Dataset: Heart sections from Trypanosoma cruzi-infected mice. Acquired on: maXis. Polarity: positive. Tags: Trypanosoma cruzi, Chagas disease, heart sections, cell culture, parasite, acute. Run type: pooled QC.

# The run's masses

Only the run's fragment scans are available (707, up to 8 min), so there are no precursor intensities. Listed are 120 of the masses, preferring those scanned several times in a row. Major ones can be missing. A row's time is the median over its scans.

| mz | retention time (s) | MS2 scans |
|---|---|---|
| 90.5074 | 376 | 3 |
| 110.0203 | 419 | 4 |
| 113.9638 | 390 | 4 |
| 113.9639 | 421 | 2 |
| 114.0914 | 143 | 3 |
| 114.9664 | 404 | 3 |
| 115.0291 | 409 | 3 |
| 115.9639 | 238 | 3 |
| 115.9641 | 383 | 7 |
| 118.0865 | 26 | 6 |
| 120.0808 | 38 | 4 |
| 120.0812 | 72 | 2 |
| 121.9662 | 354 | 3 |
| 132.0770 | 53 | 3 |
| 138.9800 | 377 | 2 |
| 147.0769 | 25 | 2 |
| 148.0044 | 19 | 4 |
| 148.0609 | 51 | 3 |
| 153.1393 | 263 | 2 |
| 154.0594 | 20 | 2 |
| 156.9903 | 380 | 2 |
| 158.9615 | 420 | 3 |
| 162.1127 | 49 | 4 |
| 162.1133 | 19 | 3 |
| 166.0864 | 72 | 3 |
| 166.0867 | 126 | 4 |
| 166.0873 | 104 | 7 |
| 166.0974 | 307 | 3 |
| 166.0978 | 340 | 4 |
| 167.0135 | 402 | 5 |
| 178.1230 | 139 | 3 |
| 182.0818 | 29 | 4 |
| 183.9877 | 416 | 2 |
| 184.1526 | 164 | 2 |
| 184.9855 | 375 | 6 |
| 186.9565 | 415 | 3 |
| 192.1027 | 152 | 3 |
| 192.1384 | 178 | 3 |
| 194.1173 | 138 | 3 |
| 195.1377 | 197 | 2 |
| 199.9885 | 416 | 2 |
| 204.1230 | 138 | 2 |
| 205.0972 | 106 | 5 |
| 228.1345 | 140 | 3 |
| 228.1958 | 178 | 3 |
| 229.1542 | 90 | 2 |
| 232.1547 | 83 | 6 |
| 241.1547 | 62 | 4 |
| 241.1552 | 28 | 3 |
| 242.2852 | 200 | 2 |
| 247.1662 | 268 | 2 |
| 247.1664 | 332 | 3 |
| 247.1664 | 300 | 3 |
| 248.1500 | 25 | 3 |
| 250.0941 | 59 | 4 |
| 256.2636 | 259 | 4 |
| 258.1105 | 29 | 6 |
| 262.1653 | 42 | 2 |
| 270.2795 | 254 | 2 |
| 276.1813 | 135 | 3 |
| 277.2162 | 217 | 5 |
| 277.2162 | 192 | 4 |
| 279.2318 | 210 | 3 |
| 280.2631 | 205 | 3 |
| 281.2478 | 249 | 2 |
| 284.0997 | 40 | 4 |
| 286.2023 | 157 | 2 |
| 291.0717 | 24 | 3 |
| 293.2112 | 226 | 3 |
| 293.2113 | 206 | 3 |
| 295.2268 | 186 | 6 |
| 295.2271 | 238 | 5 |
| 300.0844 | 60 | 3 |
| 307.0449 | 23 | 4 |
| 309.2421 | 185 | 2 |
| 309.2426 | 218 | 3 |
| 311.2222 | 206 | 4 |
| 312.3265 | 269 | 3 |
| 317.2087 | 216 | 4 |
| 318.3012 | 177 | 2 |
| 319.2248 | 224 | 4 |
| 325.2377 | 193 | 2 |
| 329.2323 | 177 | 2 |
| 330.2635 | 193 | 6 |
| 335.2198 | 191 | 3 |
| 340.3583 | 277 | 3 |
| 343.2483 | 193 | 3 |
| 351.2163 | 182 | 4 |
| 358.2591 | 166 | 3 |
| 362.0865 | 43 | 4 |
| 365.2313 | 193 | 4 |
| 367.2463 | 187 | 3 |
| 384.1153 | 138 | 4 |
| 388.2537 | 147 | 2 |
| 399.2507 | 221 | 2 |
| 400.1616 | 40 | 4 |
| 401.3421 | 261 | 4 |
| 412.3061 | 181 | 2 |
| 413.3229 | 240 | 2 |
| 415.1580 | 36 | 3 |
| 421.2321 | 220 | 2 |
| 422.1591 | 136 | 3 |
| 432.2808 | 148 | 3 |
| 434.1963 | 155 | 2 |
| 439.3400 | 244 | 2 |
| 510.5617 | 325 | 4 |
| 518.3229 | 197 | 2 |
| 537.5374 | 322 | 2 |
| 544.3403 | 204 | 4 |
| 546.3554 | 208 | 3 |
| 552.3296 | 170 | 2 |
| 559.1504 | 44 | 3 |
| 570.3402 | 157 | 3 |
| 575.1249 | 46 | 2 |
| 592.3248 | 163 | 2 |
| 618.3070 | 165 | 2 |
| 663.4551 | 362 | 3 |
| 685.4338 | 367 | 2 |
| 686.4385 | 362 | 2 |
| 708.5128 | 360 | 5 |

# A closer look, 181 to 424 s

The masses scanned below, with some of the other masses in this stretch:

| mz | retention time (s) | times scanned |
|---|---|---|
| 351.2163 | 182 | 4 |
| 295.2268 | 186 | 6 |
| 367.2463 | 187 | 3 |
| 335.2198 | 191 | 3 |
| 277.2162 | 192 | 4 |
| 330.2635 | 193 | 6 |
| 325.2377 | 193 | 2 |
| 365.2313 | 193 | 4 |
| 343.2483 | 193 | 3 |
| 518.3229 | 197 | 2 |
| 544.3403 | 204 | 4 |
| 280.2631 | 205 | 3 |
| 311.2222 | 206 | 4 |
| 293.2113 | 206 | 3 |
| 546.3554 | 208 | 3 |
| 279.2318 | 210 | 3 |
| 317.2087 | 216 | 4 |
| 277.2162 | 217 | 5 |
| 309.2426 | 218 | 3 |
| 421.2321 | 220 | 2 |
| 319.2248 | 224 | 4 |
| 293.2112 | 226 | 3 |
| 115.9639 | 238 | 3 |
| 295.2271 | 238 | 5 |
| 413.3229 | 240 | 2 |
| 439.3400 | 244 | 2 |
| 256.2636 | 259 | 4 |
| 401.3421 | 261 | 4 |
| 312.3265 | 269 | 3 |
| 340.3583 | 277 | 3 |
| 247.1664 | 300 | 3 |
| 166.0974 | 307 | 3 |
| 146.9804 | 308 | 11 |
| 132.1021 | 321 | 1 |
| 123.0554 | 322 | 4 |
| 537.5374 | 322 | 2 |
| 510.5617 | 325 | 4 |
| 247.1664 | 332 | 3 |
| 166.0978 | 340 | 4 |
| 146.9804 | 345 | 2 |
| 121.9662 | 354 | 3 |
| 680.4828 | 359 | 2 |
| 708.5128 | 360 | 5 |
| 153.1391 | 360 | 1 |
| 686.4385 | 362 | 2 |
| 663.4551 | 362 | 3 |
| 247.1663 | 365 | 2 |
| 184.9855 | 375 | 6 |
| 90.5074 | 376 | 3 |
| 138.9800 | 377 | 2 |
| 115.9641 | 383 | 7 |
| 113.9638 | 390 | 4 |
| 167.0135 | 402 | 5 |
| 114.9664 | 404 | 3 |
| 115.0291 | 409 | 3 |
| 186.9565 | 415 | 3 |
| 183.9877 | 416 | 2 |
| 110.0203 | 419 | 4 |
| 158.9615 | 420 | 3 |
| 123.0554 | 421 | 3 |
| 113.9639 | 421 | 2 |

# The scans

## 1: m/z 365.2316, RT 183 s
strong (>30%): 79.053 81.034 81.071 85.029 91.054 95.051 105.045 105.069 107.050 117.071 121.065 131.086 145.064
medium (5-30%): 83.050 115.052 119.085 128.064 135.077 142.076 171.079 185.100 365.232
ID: Ion formula C21H33O5+; adduct and structure open. Confidence 0.96.
Peak assignments:
79.053 = C6H7+
81.034 = C5H5O+
81.071 = C6H9+
83.050 = C5H7O+
85.029 = C4H5O2+
91.054 = C7H7+
105.069 = C8H9+
107.050 = C7H7O+
117.071 = C9H9+
119.085 = C9H11+
121.065 = C8H9O+
131.086 = C10H11+
365.232 = C21H33O5+ (precursor)

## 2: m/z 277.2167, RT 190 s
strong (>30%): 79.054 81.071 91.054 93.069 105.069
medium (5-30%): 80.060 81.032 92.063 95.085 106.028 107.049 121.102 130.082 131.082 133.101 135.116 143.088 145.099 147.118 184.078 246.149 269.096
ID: Ion formula C18H29O2+; adduct and structure open. Confidence 1.00.
Ranked candidates for C18H28O2 [M+H]+:
19-Nor-5-androstenediol, CC12CCC3C4CCC(O)CC4=CCC3C1CCC2O 11%
Bolandiol, CC12CCC3C4CCC(O)C=C4CCC3C1CCC2O 9%
CC12CCCC1C1CCC3CC(=O)C(O)CC3C1CC2 4%
other 76%
Peak assignments:
79.054 = C6H7+ (C12H22O2 lost)
81.071 = C6H9+ (C12H20O2 lost)
91.054 = C7H7+ (C11H22O2 lost)
95.085 = C7H11+ (C11H18O2 lost)
105.069 = C8H9+ (C10H20O2 lost)
107.049 = C7H7O+ (C11H22O lost)
121.102 = C9H13+ (C9H16O2 lost)
133.101 = C10H13+ (C8H16O2 lost)

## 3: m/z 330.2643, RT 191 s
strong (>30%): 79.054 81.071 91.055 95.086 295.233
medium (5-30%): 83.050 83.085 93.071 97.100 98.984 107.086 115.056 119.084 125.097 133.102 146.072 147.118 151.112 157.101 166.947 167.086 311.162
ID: Likely formula C18H32O4 ([M+NH4]+, ion C18H36NO4+). Confidence 0.91.
Peak assignments:
79.054 = C6H7+
81.071 = C6H9+
83.050 = C5H7O+
83.085 = C6H11+
91.055 = C7H7+
93.071 = C7H9+
95.086 = C7H11+
97.100 = C7H13+
107.086 = C8H11+
125.097 = C8H13O+
133.102 = C10H13+
147.118 = C11H15+
151.112 = C10H15O+
157.101 = C12H13+

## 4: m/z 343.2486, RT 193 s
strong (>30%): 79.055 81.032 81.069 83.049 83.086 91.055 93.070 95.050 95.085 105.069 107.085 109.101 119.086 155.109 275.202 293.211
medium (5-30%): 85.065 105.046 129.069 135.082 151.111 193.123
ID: Likely formula C19H34O5 ([M+H]+, ion C19H35O5+). Confidence 0.82.
Peak assignments:
79.055 = C6H7+
81.069 = C6H9+
83.049 = C5H7O+
83.086 = C6H11+
85.065 = C5H9O+
91.055 = C7H7+
93.070 = C7H9+
95.050 = C6H7O+
95.085 = C7H11+
107.085 = C8H11+
109.101 = C8H13+
119.086 = C9H11+
275.202 = C18H27O2+
293.211 = C18H29O3+

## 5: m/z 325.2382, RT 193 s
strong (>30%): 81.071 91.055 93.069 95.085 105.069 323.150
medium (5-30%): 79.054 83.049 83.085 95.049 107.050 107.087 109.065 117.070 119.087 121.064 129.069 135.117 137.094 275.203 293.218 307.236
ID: Appears at about the same time as scan 4, and the two masses fit one molecule, C19H34O5, as [M+H]+ there and [M+H-H2O]+ here. So this ion is probably C19H33O4+.
Peak assignments:
79.054 = C6H7+
81.071 = C6H9+
83.049 = C5H7O+
83.085 = C6H11+
91.055 = C7H7+
93.069 = C7H9+
95.049 = C6H7O+
95.085 = C7H11+
105.069 = C8H9+
107.050 = C7H7O+
109.065 = C7H9O+
117.070 = C9H9+
119.087 = C9H11+
121.064 = C8H9O+
129.069 = C10H9+
135.117 = C10H15+ (C9H18O4 lost)

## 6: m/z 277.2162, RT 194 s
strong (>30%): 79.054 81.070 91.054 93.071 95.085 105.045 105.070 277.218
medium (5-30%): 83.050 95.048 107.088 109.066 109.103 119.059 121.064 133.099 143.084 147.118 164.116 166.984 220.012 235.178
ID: Comes out with scan 3, and together they fit one molecule, C18H32O4, as [M+NH4]+ there and [M+H-2H2O]+ here. So this ion is probably C18H29O2+.
Peak assignments:
79.054 = C6H7+ (C12H22O2 lost)
81.070 = C6H9+ (C12H20O2 lost)
83.050 = C5H7O+ (C13H22O lost)
91.054 = C7H7+ (C11H22O2 lost)
93.071 = C7H9+ (C11H20O2 lost)
95.048 = C6H7O+ (C12H22O lost)
95.085 = C7H11+ (C11H18O2 lost)
105.070 = C8H9+ (C10H20O2 lost)
147.118 = C11H15+ (C7H14O2 lost)
277.218 = C18H29O2+ (precursor)

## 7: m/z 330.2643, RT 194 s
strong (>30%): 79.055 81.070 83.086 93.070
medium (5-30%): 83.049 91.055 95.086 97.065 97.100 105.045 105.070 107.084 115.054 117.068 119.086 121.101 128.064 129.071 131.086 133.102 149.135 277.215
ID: Likely formula C18H32O4 ([M+NH4]+, ion C18H36NO4+). Confidence 0.96.
Peak assignments:
79.055 = C6H7+
81.070 = C6H9+
83.049 = C5H7O+
83.086 = C6H11+
91.055 = C7H7+
93.070 = C7H9+
95.086 = C7H11+
97.065 = C6H9O+
97.100 = C7H13+
105.070 = C8H9+
115.054 = C9H7+
119.086 = C9H11+
121.101 = C9H13+
129.071 = C10H9+
131.086 = C10H11+
133.102 = C10H13+
277.215 = C18H29O2+ (2 H2O + NH3 lost)

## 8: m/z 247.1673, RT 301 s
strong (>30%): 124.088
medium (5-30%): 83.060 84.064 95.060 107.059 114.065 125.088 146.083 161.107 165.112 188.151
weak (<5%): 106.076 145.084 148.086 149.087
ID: Ion formula C12H19N6+; adduct and structure open. This scan alone may not settle the call. Confidence 0.96.
Peak assignments:
83.060 = C4H7N2+ (C8H12N4 lost)
95.060 = C5H7N2+ (C7H12N4 lost)
124.088 = C6H10N3+ (C6H9N3 lost)
148.086 = C8H10N3+ (C4H9N3 lost)
161.107 = C10H13N2+ (C2H6N4 lost)

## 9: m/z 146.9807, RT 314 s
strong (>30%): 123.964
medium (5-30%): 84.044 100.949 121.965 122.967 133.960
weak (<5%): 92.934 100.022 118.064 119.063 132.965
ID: Reads as inorganic or metal-containing ion. Confidence 0.80.

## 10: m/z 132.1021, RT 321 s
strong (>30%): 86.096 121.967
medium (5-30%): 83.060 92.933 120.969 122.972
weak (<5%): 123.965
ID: Likely formula C6H13NO2 ([M+H]+, ion C6H14NO2+). Much of the strong signal is not assigned to this ion.

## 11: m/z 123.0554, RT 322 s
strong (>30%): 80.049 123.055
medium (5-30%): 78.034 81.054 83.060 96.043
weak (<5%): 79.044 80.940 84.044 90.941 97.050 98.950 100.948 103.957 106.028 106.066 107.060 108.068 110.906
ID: Likely Nicotinamide, NC(=O)c1cccnc1 (C6H6N2O, [M+H]+). Confidence 0.88. Class: Pyridines and derivatives.
Ranked candidates for C6H6N2O [M+H]+:
Nicotinamide, NC(=O)c1cccnc1 88%
other 12%
Peak assignments:
78.034 = C5H4N+ (CH3NO lost)
80.049 = C5H6N+ (HNCO lost)
123.055 = C6H7N2O+ (precursor)

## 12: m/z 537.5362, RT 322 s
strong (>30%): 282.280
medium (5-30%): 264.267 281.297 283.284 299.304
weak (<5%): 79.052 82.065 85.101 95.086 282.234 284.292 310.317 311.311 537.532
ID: Tentatively N-[2-(hexadecanoylamino)ethyl]hexadecanamide, CCCCCCCCCCCCCCCC(=O)NCCNC(=O)CCCCCCCCCCCCCCC or a related isomer (C34H68N2O2, [M+H]+). Confidence 0.67. Class: Fatty Acyls.
Peak assignments:
264.267 = C18H34N+
281.297 = C18H37N2+
282.280 = C18H36NO+
537.532 = C34H69N2O2+ (precursor)

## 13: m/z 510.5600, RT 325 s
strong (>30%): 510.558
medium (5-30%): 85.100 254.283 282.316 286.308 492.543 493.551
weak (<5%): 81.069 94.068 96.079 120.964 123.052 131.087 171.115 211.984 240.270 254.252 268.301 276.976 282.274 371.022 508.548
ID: Tentative composition C34H72NO+. This scan alone may not settle the call.

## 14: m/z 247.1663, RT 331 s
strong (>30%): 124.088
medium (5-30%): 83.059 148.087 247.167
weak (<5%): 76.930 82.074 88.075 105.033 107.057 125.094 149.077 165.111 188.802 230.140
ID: Tentative composition C12H19N6+. Confidence 0.74.
Peak assignments:
124.088 = C6H10N3+ (C6H9N3 lost)
148.087 = C8H10N3+ (C4H9N3 lost)
230.140 = C12H16N5+ (NH3 lost)
247.167 = C12H19N6+ (precursor)

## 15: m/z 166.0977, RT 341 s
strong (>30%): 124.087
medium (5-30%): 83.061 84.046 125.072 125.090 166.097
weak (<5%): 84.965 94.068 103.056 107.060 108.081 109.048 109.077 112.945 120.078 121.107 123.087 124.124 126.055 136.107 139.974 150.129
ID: Likely formula C8H11N3O ([M+H]+, ion C8H12N3O+). This scan alone may not settle the call. Confidence 0.84.
Ranked candidates for C8H11N3O [M+H]+:
N-(2,5-dimethylpyrimidin-4-yl)acetamide, CC(=O)Nc1nc(C)ncc1C (in silico) 8%
CC(=O)Nc1cnc(C)nc1C (in silico) 4%
CC(=O)Nc1nc(C)cnc1C (in silico) 3%
other 85%
Peak assignments:
83.061 = C4H7N2+ (C4H5NO lost)
108.081 = C7H10N+ (CH2N2O lost)
109.077 = C6H9N2+ (C2H3NO lost)
124.087 = C6H10N3+ (C2H2O lost)
125.072 = C6H9N2O+ (C2H3N lost)
166.097 = C8H12N3O+ (precursor)

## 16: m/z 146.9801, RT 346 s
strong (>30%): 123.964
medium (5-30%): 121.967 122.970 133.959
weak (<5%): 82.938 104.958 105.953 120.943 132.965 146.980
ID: Reads as inorganic or metal-containing ion. Confidence 0.80.

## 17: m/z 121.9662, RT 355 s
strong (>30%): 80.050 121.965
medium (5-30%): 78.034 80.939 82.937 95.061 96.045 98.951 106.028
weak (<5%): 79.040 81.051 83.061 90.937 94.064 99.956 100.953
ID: Reads as inorganic or metal-containing ion. This scan alone may not settle the call. Confidence 0.78.

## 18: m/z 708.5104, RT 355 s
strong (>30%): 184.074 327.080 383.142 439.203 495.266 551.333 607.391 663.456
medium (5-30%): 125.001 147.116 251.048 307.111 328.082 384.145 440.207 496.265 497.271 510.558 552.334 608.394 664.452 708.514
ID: Mass differences fit C2H7N to 663.456.

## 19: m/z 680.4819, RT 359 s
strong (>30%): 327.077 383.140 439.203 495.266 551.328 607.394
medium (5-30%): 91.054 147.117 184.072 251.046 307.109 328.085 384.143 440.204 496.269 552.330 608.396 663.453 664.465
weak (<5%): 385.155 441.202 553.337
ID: [M+NH4]+ of C42H63O4P; best candidate, uncertain: Tris(2,4-di-tert-butylphenyl)phosphate, CC(C)(C)c1ccc(OP(=O)(Oc2ccc(C(C)(C)C)cc2C(C)(C)C)Oc2ccc(C(C)(C)C)cc2C(C)(C)C)c(C(C)(C)C)c1. Confidence 0.63. Class: Organic phosphoric acids and derivatives.
Ranked candidates for C42H63O4P [M+NH4]+:
Tris(2,4-di-tert-butylphenyl)phosphate, CC(C)(C)c1ccc(OP(=O)(Oc2ccc(C(C)(C)C)cc2C(C)(C)C)Oc2ccc(C(C)(C)C)cc2C(C)(C)C)c(C(C)(C)C)c1 63%
other 37%
Peak assignments:
91.054 = C7H7+
147.117 = C11H15+
251.046 = C12H12O4P+
307.109 = C16H20O4P+
327.077 = C18H16O4P+
383.140 = C22H24O4P+
385.155 = C22H26O4P+
439.203 = C26H32O4P+
495.266 = C30H40O4P+ (C12H27N lost)
551.328 = C34H48O4P+ (C8H19N lost)
607.394 = C38H56O4P+ (C4H11N lost)
663.453 = C42H64O4P+ (NH3 lost)
664.465 = C42H65O4P+•

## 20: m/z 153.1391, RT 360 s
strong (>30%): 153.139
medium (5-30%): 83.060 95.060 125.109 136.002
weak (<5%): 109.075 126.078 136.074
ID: Ion formula C9H17N2+; adduct and structure open. This scan alone may not settle the call.

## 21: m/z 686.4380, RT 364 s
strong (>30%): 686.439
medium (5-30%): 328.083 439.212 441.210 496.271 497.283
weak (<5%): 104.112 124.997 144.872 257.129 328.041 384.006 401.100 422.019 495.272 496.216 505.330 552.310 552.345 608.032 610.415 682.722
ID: Tentative composition C42H63NaO4P+. What was isolated is the M+1 isotope of that ion.

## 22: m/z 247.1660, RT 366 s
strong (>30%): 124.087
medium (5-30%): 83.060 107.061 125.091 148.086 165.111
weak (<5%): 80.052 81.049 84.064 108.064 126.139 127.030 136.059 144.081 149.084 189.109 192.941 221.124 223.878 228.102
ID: Ion formula C12H19N6+; adduct and structure open. This scan alone may not settle the call. Confidence 0.91.
Peak assignments:
83.060 = C4H7N2+ (C8H12N4 lost)
107.061 = C6H7N2+ (C6H12N4 lost)
124.087 = C6H10N3+ (C6H9N3 lost)

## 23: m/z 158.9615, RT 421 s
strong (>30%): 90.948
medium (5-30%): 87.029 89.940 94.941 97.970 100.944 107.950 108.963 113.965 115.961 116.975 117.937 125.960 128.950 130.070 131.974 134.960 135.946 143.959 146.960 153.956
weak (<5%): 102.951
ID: Reads as salt cluster ion. This scan alone may not settle the call. Confidence 0.78.

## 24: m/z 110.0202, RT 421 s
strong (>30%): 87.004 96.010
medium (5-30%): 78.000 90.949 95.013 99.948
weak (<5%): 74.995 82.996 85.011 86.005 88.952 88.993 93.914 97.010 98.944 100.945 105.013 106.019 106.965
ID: Reads as inorganic or metal-containing ion. This scan alone may not settle the call. Confidence 0.90.

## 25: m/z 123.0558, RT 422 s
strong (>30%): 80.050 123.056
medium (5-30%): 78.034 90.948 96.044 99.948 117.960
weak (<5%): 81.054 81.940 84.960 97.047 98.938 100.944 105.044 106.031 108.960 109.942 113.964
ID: Likely Nicotinamide, NC(=O)c1cccnc1 (C6H6N2O, [M+H]+). This scan alone may not settle the call. Confidence 0.83.
Ranked candidates for C6H6N2O [M+H]+:
Nicotinamide, NC(=O)c1cccnc1 83%
other 17%
Peak assignments:
78.034 = C5H4N+ (CH3NO lost)
80.050 = C5H6N+ (HNCO lost)
96.044 = C5H6NO+ (HCN lost)
123.056 = C6H7N2O+ (precursor)

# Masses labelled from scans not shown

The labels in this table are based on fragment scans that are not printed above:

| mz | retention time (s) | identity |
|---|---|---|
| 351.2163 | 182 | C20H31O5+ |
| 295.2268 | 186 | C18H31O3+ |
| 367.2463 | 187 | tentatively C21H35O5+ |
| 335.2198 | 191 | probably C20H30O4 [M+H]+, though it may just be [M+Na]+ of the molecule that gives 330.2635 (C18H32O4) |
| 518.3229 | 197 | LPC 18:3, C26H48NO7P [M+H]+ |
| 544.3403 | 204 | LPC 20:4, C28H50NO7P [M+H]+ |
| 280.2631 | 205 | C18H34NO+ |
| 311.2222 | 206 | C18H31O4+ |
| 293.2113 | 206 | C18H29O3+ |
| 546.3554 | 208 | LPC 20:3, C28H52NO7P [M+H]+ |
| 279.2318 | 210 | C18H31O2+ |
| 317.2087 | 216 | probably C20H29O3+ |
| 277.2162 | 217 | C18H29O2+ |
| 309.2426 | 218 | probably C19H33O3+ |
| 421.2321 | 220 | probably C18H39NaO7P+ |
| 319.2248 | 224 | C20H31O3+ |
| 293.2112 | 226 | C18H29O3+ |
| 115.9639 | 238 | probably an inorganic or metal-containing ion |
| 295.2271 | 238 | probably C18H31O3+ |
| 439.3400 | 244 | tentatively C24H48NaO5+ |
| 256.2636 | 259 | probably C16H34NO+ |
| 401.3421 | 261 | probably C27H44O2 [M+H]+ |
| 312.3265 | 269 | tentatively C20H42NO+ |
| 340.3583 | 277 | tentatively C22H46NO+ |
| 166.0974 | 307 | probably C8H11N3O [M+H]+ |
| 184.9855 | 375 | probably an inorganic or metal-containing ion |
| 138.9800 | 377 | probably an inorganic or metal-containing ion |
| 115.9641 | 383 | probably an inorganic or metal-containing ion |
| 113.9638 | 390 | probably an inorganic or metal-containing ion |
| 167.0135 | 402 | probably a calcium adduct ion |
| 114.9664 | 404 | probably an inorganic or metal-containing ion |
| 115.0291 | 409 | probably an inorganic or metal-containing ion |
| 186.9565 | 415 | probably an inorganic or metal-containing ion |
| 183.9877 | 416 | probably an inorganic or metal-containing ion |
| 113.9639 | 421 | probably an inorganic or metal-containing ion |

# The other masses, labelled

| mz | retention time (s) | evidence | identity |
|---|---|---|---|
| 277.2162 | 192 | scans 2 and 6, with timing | probably [M+H-2H2O]+ of the molecule that gives 330.2635 (C18H32O4) |
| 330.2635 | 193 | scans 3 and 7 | probably C18H32O4 [M+NH4]+ |
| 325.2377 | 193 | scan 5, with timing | probably [M+H-H2O]+ of the molecule that gives 343.2483 (C19H34O5) |
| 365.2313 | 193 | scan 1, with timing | C21H33O5+, though it may just be [M+Na]+ of the molecule that gives 343.2483 (C19H34O5) |
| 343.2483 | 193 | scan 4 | probably C19H34O5 [M+H]+ |
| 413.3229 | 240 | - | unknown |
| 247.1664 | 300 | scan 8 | probably C12H19N6+ |
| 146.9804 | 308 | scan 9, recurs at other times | probably an inorganic or metal-containing ion (perhaps background, or a peak's tail) |
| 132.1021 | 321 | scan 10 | probably C6H13NO2 [M+H]+ (the spectrum may be mixed) |
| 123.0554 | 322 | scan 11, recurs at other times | likely Nicotinamide, C6H6N2O [M+H]+ (perhaps background, or a peak's tail) |
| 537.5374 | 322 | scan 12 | tentatively N-[2-(hexadecanoylamino)ethyl]hexadecanamide or an isomer, C34H68N2O2 [M+H]+, usually a lab contaminant |
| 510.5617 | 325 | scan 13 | tentatively C34H72NO+ |
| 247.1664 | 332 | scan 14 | tentatively C12H19N6+ |
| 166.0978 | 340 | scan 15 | probably C8H11N3O [M+H]+ |
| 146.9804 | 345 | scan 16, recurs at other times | probably an inorganic or metal-containing ion (perhaps background, or a peak's tail) |
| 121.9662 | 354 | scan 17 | probably an inorganic or metal-containing ion |
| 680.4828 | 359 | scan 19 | tentatively Tris(2,4-di-tert-butylphenyl)phosphate, C42H63O4P [M+NH4]+, usually a lab contaminant |
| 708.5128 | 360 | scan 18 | unknown |
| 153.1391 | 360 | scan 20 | probably C9H17N2+ |
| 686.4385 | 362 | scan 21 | perhaps an isotope peak of C42H63NaO4P+ |
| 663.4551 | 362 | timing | probably [M+H]+ of the molecule that gives 680.4828 (tentatively Tris(2,4-di-tert-butylphenyl)phosphate), usually a lab contaminant |
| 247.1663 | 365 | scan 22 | probably C12H19N6+ |
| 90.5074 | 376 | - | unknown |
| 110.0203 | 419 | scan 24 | probably an inorganic or metal-containing ion |
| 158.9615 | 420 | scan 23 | probably a salt cluster ion |
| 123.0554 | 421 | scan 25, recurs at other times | likely Nicotinamide, C6H6N2O [M+H]+ (perhaps background, or a peak's tail) |

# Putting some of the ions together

- At 193 s, 2 masses probably come from one molecule, C18H32O4: 330.2635 [M+NH4]+ and 277.2162 [M+H-2H2O]+.
- At 193 s, 2 masses probably come from one molecule, C19H34O5: 343.2483 [M+H]+ and 325.2377 [M+H-H2O]+.
- At 359 s, 2 masses probably come from one molecule, tentatively Tris(2,4-di-tert-butylphenyl)phosphate (C42H63O4P), usually a lab contaminant: 680.4828 [M+NH4]+ and 663.4551 [M+H]+.